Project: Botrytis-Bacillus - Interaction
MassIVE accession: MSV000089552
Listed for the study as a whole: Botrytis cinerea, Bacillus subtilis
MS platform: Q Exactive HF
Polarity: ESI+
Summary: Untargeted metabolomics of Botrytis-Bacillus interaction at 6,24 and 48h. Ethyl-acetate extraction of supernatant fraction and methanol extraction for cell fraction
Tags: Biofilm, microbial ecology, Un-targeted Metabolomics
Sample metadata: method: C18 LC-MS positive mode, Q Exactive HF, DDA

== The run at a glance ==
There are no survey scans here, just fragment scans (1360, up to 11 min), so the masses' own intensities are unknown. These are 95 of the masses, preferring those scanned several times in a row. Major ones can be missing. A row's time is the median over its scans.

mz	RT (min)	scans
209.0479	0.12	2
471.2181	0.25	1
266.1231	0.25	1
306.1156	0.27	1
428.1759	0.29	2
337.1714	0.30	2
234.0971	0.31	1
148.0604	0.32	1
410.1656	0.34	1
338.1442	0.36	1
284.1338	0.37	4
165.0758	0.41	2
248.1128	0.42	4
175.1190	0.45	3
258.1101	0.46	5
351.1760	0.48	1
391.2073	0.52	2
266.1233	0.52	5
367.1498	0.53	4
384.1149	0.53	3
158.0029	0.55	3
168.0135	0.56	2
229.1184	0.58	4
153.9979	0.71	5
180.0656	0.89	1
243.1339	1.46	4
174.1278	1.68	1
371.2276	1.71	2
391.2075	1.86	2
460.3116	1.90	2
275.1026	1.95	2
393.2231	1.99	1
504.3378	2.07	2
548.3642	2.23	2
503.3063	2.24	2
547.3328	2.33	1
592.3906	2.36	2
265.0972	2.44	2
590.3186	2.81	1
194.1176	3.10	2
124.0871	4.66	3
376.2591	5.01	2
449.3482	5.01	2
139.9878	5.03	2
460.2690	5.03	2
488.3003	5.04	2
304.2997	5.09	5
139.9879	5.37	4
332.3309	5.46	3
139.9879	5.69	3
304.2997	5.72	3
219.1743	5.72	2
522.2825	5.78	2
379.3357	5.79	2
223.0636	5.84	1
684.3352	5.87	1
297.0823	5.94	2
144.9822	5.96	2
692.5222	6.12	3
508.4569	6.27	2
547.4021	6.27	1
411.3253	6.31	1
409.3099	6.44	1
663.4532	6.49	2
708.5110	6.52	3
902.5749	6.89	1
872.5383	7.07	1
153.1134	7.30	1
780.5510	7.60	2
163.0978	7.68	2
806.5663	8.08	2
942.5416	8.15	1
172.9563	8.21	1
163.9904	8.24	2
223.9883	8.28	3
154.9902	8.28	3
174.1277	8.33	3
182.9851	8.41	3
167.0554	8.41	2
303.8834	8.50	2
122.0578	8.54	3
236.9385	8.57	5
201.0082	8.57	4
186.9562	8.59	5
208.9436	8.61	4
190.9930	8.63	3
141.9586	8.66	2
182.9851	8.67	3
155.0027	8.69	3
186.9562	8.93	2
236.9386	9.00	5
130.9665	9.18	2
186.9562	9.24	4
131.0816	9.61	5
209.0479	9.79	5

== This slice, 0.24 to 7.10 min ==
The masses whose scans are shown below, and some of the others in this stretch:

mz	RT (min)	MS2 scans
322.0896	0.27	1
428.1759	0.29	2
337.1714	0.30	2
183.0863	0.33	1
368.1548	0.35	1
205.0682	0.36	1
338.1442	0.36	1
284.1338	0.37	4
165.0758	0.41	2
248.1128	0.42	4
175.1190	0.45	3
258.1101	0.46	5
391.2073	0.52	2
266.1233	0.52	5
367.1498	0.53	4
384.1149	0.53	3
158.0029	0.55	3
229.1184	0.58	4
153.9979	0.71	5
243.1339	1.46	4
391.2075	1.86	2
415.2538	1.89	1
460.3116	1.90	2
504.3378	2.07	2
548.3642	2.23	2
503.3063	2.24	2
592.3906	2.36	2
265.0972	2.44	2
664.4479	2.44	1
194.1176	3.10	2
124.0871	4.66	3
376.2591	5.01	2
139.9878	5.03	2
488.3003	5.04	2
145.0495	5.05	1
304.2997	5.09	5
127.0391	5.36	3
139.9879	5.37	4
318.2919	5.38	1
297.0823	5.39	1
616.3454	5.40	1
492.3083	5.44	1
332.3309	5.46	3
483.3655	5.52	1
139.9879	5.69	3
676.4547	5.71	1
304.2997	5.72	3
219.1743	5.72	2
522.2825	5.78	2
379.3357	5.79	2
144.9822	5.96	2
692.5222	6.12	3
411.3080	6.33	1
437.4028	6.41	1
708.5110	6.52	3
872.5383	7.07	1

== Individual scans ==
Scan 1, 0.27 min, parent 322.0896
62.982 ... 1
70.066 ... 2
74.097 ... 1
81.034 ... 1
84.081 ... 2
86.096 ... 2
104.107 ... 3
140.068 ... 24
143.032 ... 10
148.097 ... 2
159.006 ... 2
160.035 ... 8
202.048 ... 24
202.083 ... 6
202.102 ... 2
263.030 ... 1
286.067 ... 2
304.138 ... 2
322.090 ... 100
Ion formula C10H21KNO8+; adduct and structure open. This ion alone may not settle the call.

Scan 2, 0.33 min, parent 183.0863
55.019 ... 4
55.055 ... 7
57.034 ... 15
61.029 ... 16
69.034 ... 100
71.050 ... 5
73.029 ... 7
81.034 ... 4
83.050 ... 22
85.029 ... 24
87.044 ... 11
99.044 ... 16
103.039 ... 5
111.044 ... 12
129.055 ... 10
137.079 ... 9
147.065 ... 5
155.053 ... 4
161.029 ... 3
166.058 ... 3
Tentative: Mannitol (C6H14O6, [M+H]+), OCC(O)C(O)C(O)C(O)CO, or a close isomer.
Peak formulas, by exact mass:
- m/z 147.065 C6H11O4+ (2 H2O lost)
- m/z 129.055 C6H9O3+ (3 H2O lost)
- m/z 111.044 C6H7O2+
- m/z 103.039 C4H7O3+
- m/z 99.044 C5H7O2+
- m/z 87.044 C4H7O2+
- m/z 85.029 C4H5O2+
- m/z 83.050 C5H7O+
- m/z 81.034 C5H5O+
- m/z 73.029 C3H5O2+
- m/z 71.050 C4H7O+
- m/z 69.034 C4H5O+
- m/z 61.029 C2H5O2+
- m/z 57.034 C3H5O+
- m/z 55.055 C4H7+
- m/z 55.019 C3H3O+

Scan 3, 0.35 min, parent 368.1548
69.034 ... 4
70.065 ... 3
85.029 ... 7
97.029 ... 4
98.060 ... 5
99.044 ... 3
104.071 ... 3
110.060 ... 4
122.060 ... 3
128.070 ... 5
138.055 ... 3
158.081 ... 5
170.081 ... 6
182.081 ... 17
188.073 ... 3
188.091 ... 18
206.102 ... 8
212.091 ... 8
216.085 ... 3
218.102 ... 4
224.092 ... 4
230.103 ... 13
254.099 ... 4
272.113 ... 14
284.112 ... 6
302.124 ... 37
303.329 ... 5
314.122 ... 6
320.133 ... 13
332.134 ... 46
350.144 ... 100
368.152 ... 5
Ion formula C14H26NO10+; adduct and structure open. Estimated probability 0.97. Likely class: Organooxygen compounds.
Peak formulas, by exact mass:
- m/z 368.152 C14H26NO10+ (precursor)
- m/z 332.134 C14H22NO8+ (2 H2O lost)
- m/z 302.124 C13H20NO7+
- m/z 272.113 C12H18NO6+
- m/z 230.103 C10H16NO5+
- m/z 224.092 C11H14NO4+
- m/z 218.102 C9H16NO5+
- m/z 206.102 C8H16NO5+
- m/z 188.091 C8H14NO4+
- m/z 182.081 C9H12NO3+
- m/z 158.081 C7H12NO3+
- m/z 128.070 C6H10NO2+
- m/z 110.060 C6H8NO+
- m/z 98.060 C5H8NO+
- m/z 85.029 C4H5O2+
- m/z 69.034 C4H5O+

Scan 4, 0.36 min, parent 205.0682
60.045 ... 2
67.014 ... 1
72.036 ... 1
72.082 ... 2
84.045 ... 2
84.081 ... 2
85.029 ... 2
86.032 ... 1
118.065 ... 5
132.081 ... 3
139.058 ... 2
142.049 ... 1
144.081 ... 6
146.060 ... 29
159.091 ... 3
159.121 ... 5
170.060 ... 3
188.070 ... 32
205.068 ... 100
Appears at about the same time as scan 2, and the two masses fit one molecule, C6H14O6, as [M+H]+ there and [M+Na]+ here. So this ion is probably C6H14NaO6+.

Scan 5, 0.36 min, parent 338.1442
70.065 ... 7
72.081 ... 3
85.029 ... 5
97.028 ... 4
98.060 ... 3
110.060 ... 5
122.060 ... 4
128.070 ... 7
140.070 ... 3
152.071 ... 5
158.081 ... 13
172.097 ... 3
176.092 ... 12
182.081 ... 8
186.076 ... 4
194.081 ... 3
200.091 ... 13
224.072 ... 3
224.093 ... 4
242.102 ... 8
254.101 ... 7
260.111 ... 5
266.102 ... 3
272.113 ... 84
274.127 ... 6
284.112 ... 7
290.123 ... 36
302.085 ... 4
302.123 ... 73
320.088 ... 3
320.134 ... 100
Ion formula C13H24NO9+; adduct and structure open. Estimated probability 0.97.
Peak formulas, by exact mass:
- m/z 302.123 C13H20NO7+ (2 H2O lost)
- m/z 272.113 C12H18NO6+
- m/z 242.102 C11H16NO5+
- m/z 186.076 C8H12NO4+
- m/z 182.081 C9H12NO3+
- m/z 176.092 C7H14NO4+
- m/z 158.081 C7H12NO3+
- m/z 152.071 C8H10NO2+
- m/z 128.070 C6H10NO2+
- m/z 110.060 C6H8NO+
- m/z 97.028 C5H5O2+
- m/z 85.029 C4H5O2+
- m/z 70.065 C4H8N+

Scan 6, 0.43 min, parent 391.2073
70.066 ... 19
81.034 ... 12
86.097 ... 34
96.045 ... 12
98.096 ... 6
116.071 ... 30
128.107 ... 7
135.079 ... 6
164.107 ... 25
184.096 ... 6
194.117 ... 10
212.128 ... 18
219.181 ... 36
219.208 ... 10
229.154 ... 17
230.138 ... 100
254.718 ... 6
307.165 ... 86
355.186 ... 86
Likely formula C17H30N2O8 ([M+H]+, ion C17H31N2O8+). Estimated probability 0.95. Likely class: Carboxylic acids and derivatives.
Candidates for C17H30N2O8 [M+H]+, with the chance of each:
- CC(C)CC(NCC(=O)C(O)C(O)C(O)CO)C(=O)N1CCCC1C(=O)O (in silico): 15%
- none of these: 85%
Peak formulas, by exact mass:
- m/z 355.186 C17H27N2O6+ (2 H2O lost)
- m/z 307.165 C16H23N2O4+
- m/z 229.154 C11H21N2O3+
- m/z 212.128 C11H18NO3+
- m/z 194.117 C11H16NO2+
- m/z 184.096 C9H14NO3+
- m/z 164.107 C10H14NO+
- m/z 128.107 C7H14NO+
- m/z 116.071 C5H10NO2+
- m/z 98.096 C6H12N+
- m/z 96.045 C5H6NO+
- m/z 86.097 C5H12N+
- m/z 81.034 C5H5O+
- m/z 70.066 C4H8N+

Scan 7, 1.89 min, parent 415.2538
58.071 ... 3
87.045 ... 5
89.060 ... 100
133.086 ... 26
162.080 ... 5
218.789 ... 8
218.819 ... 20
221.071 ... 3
[M+H]+ of C18H38O10, probably Nonaethylene glycol, OCCOCCOCCOCCOCCOCCOCCOCCOCCO. Estimated probability 0.88. Likely class: Organooxygen compounds.
Candidates for C18H38O10 [M+H]+, with the chance of each:
- Nonaethylene glycol, OCCOCCOCCOCCOCCOCCOCCOCCOCCO: 88%
- none of these: 12%
Peak formulas, by exact mass:
- m/z 133.086 C6H13O3+ (*CCOCCOCCO)
- m/z 89.060 C4H9O2+ (*CCOCCO)
- m/z 87.045 C4H7O2+

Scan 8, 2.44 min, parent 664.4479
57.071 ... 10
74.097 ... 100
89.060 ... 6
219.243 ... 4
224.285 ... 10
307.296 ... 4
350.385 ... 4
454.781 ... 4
By mass alone: 89.060 C4H9O2+, 74.097 C4H12N+. No formula scored well. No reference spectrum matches.

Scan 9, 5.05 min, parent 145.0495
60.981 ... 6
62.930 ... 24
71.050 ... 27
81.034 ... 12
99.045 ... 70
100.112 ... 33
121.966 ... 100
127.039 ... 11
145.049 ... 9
Ion formula C6H9O4+; adduct and structure open. May be an in-source fragment. Much of the strong signal is not assigned to this ion.

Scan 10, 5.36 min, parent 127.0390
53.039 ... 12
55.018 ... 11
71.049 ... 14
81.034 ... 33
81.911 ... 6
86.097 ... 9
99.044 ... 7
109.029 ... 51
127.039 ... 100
Losses from the precursor: H2O to 109.029, CO to 99.044, CH2O2 to 81.034, C2H2O3 to 53.039. By mass alone: 109.029 C6H5O2+, 99.044 C5H7O2+, 81.034 C5H5O+, 71.049 C4H7O+, 55.018 C3H3O+, 53.039 C4H5+. No formula scored well. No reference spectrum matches.

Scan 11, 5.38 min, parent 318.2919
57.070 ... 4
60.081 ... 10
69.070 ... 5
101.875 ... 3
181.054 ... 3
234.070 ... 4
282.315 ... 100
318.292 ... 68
Tentative composition C19H41ClN+. Estimated probability 0.53.
Peak formulas, by exact mass:
- m/z 318.292 C19H41ClN+ (precursor)
- m/z 282.315 C19H40N+ (HCl lost)
- m/z 69.070 C5H9+
- m/z 60.081 C3H10N+

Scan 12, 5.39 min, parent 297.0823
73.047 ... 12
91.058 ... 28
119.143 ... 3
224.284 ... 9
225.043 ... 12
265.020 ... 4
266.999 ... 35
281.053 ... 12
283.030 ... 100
Reads as iron adduct ion (FeC10H25O4S+). Estimated probability 0.68.

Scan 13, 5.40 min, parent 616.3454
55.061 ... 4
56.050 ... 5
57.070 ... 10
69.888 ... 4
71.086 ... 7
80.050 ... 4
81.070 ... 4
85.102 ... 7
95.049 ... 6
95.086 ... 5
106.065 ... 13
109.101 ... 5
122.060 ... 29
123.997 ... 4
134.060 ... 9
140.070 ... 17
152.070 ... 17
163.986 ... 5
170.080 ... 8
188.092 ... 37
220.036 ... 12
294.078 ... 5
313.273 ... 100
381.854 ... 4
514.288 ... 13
Likely formula C27H54NO12P ([M+H]+, ion C27H55NO12P+). Estimated probability 0.93. Likely class: Glycerophospholipids.
Candidates for C27H54NO12P [M+H]+, with the chance of each:
- CCCCCCCCCCCCCCCC(=O)OCC(O)COP(=O)(O)OCCNCC1(O)OCC(O)C(O)C1O: 24%
- CCCCCCCCCCCCCCCC(=O)OC(CO)COP(=O)(O)OCCNCC1(O)OCC(O)C(O)C1O: 9%
- none of these: 67%
Peak formulas, by exact mass:
- m/z 188.092 C8H14NO4+
- m/z 152.070 C8H10NO2+
- m/z 140.070 C7H10NO2+
- m/z 134.060 C8H8NO+
- m/z 122.060 C7H8NO+
- m/z 109.101 C8H13+
- m/z 106.065 C7H8N+
- m/z 95.086 C7H11+
- m/z 95.049 C6H7O+
- m/z 85.102 C6H13+
- m/z 81.070 C6H9+
- m/z 80.050 C5H6N+
- m/z 71.086 C5H11+
- m/z 57.070 C4H9+
- m/z 56.050 C3H6N+

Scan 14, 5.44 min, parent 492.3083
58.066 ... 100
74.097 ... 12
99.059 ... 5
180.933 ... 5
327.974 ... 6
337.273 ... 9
Likely formula C24H46NO7P ([M+H]+, ion C24H47NO7P+). Estimated probability 0.88. Likely class: Glycerophospholipids. This scan alone may not settle the call.
Candidates for C24H46NO7P [M+H]+, with the chance of each:
- CCCCCC=CCC=CCCCCCCCC(=O)OCC(O)COP(=O)(O)OCCNC (in silico): 14%
- CCCCCC=CCC=CCCCCCCCC(=O)OC(CO)COP(=O)(O)OCCNC (in silico): 5%
- none of these: 81%
Peak formulas, by exact mass:
- m/z 337.273 C21H37O3+
- m/z 74.097 C4H12N+
- m/z 58.066 C3H8N+

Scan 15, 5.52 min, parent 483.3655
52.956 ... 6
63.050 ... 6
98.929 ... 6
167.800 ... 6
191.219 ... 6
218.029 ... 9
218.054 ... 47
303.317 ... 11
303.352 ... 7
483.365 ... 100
Ion formula C26H52NaO6+; adduct and structure open. This ion alone may not settle the call.

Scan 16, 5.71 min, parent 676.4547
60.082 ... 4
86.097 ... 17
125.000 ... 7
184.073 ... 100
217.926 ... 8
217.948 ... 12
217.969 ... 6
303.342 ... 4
Tentative composition C35H67NO9P+.
Peak formulas, by exact mass:
- m/z 217.969 C2H5NO9P+
- m/z 184.073 C5H15NO4P+
- m/z 125.000 C2H6O4P+
- m/z 86.097 C5H12N+

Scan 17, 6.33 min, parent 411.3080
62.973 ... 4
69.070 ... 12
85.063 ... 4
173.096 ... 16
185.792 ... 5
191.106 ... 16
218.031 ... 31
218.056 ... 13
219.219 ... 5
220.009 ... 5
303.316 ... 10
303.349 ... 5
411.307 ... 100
By mass alone: 173.096 C12H13O+, 69.070 C5H9+. No formula scored well. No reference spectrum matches.

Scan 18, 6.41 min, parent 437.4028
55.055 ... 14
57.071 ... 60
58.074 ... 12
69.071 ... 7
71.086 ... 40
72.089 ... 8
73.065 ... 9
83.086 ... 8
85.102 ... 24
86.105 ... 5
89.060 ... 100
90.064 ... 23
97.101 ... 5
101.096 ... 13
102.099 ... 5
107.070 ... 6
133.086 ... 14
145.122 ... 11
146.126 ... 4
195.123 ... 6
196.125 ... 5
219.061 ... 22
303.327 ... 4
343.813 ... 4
Tentatively 1-[2-[2-[2-(2-butoxyethoxy)ethoxy]ethoxy]ethoxy]dodecane, CCCCCCCCCCCCOCCOCCOCCOCCOCCCC or a related isomer (C24H50O5, [M+NH4]+). What was isolated is the M+1 isotope of that ion. Estimated probability 0.52.

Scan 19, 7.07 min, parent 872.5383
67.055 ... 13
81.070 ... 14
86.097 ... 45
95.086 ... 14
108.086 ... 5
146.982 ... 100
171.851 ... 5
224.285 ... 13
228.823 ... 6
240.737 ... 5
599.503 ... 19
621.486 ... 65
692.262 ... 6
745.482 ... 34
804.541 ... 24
By mass alone: 95.086 C7H11+, 86.097 C5H12N+, 81.070 C6H9+. No formula scored well. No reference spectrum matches.

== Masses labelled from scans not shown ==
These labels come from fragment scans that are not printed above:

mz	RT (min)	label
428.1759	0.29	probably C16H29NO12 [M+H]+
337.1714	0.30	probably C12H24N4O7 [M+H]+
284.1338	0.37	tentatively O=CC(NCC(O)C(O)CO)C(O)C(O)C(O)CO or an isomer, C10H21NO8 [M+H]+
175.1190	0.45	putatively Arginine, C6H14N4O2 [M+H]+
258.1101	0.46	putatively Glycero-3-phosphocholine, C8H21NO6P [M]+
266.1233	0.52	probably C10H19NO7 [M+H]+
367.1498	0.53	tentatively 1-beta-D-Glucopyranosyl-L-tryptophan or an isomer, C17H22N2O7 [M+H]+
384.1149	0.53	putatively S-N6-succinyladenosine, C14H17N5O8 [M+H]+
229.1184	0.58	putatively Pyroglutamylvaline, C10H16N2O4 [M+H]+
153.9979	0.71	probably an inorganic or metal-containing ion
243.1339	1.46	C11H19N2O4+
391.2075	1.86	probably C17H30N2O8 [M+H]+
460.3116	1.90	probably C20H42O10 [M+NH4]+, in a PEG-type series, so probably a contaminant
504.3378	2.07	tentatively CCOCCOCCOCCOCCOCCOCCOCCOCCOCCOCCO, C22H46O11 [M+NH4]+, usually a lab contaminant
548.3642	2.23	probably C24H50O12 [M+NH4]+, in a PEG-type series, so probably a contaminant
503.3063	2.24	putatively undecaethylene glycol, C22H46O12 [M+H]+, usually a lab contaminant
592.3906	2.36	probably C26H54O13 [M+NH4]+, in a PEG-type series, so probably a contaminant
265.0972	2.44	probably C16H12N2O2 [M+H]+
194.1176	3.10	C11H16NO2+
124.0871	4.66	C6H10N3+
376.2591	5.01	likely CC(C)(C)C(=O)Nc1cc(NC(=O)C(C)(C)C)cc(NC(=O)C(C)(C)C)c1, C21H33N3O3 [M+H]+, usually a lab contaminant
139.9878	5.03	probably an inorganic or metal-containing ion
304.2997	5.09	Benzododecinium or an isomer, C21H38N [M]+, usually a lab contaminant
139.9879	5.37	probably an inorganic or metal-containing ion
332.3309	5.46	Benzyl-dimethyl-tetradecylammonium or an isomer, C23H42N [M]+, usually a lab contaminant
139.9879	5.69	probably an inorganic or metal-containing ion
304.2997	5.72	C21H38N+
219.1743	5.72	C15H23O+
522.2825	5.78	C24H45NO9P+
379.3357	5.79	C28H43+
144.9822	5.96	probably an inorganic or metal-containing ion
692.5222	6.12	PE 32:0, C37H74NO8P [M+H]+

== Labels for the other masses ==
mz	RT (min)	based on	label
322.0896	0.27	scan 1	probably C10H21KNO8+
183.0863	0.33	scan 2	tentatively Mannitol or an isomer, C6H14O6 [M+H]+
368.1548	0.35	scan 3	C14H26NO10+
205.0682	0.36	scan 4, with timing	probably [M+Na]+ of the molecule that gives 183.0863 (tentatively Mannitol or an isomer)
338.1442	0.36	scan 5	C13H24NO9+
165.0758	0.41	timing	probably [M+H-H2O]+ of the molecule that gives 183.0863 (tentatively Mannitol or an isomer)
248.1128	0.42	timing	probably [M+H-2H2O]+ of the molecule that gives 284.1338 (tentatively O=CC(NCC(O)C(O)CO)C(O)C(O)C(O)CO or an isomer)
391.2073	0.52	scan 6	probably C17H30N2O8 [M+H]+
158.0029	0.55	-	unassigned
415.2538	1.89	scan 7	likely Nonaethylene glycol, C18H38O10 [M+H]+, usually a lab contaminant
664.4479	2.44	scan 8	unassigned
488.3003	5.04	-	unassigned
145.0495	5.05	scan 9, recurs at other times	probably C6H9O4+ (the spectrum may be mixed) (perhaps background, or a peak's tail)
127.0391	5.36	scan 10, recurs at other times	unassigned (perhaps background, or a peak's tail)
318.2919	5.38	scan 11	tentatively C19H41ClN+
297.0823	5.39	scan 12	probably an iron adduct ion
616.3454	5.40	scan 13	probably C27H54NO12P [M+H]+
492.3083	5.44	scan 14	probably C24H46NO7P [M+H]+
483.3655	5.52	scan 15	probably C26H52NaO6+
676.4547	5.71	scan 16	tentatively C35H67NO9P+
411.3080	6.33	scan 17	unassigned
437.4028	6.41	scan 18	perhaps an isotope peak of C24H54NO5+
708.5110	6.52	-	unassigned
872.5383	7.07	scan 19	unassigned

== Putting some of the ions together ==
- At 0.33 min, 3 masses probably come from one molecule, tentatively Mannitol or an isomer (C6H14O6): 183.0863 [M+H]+, 205.0682 [M+Na]+ and 165.0758 [M+H-H2O]+.
- At 0.37 min, 2 masses probably come from one molecule, tentatively O=CC(NCC(O)C(O)CO)C(O)C(O)C(O)CO or an isomer (C10H21NO8): 284.1338 [M+H]+ and 248.1128 [M+H-2H2O]+.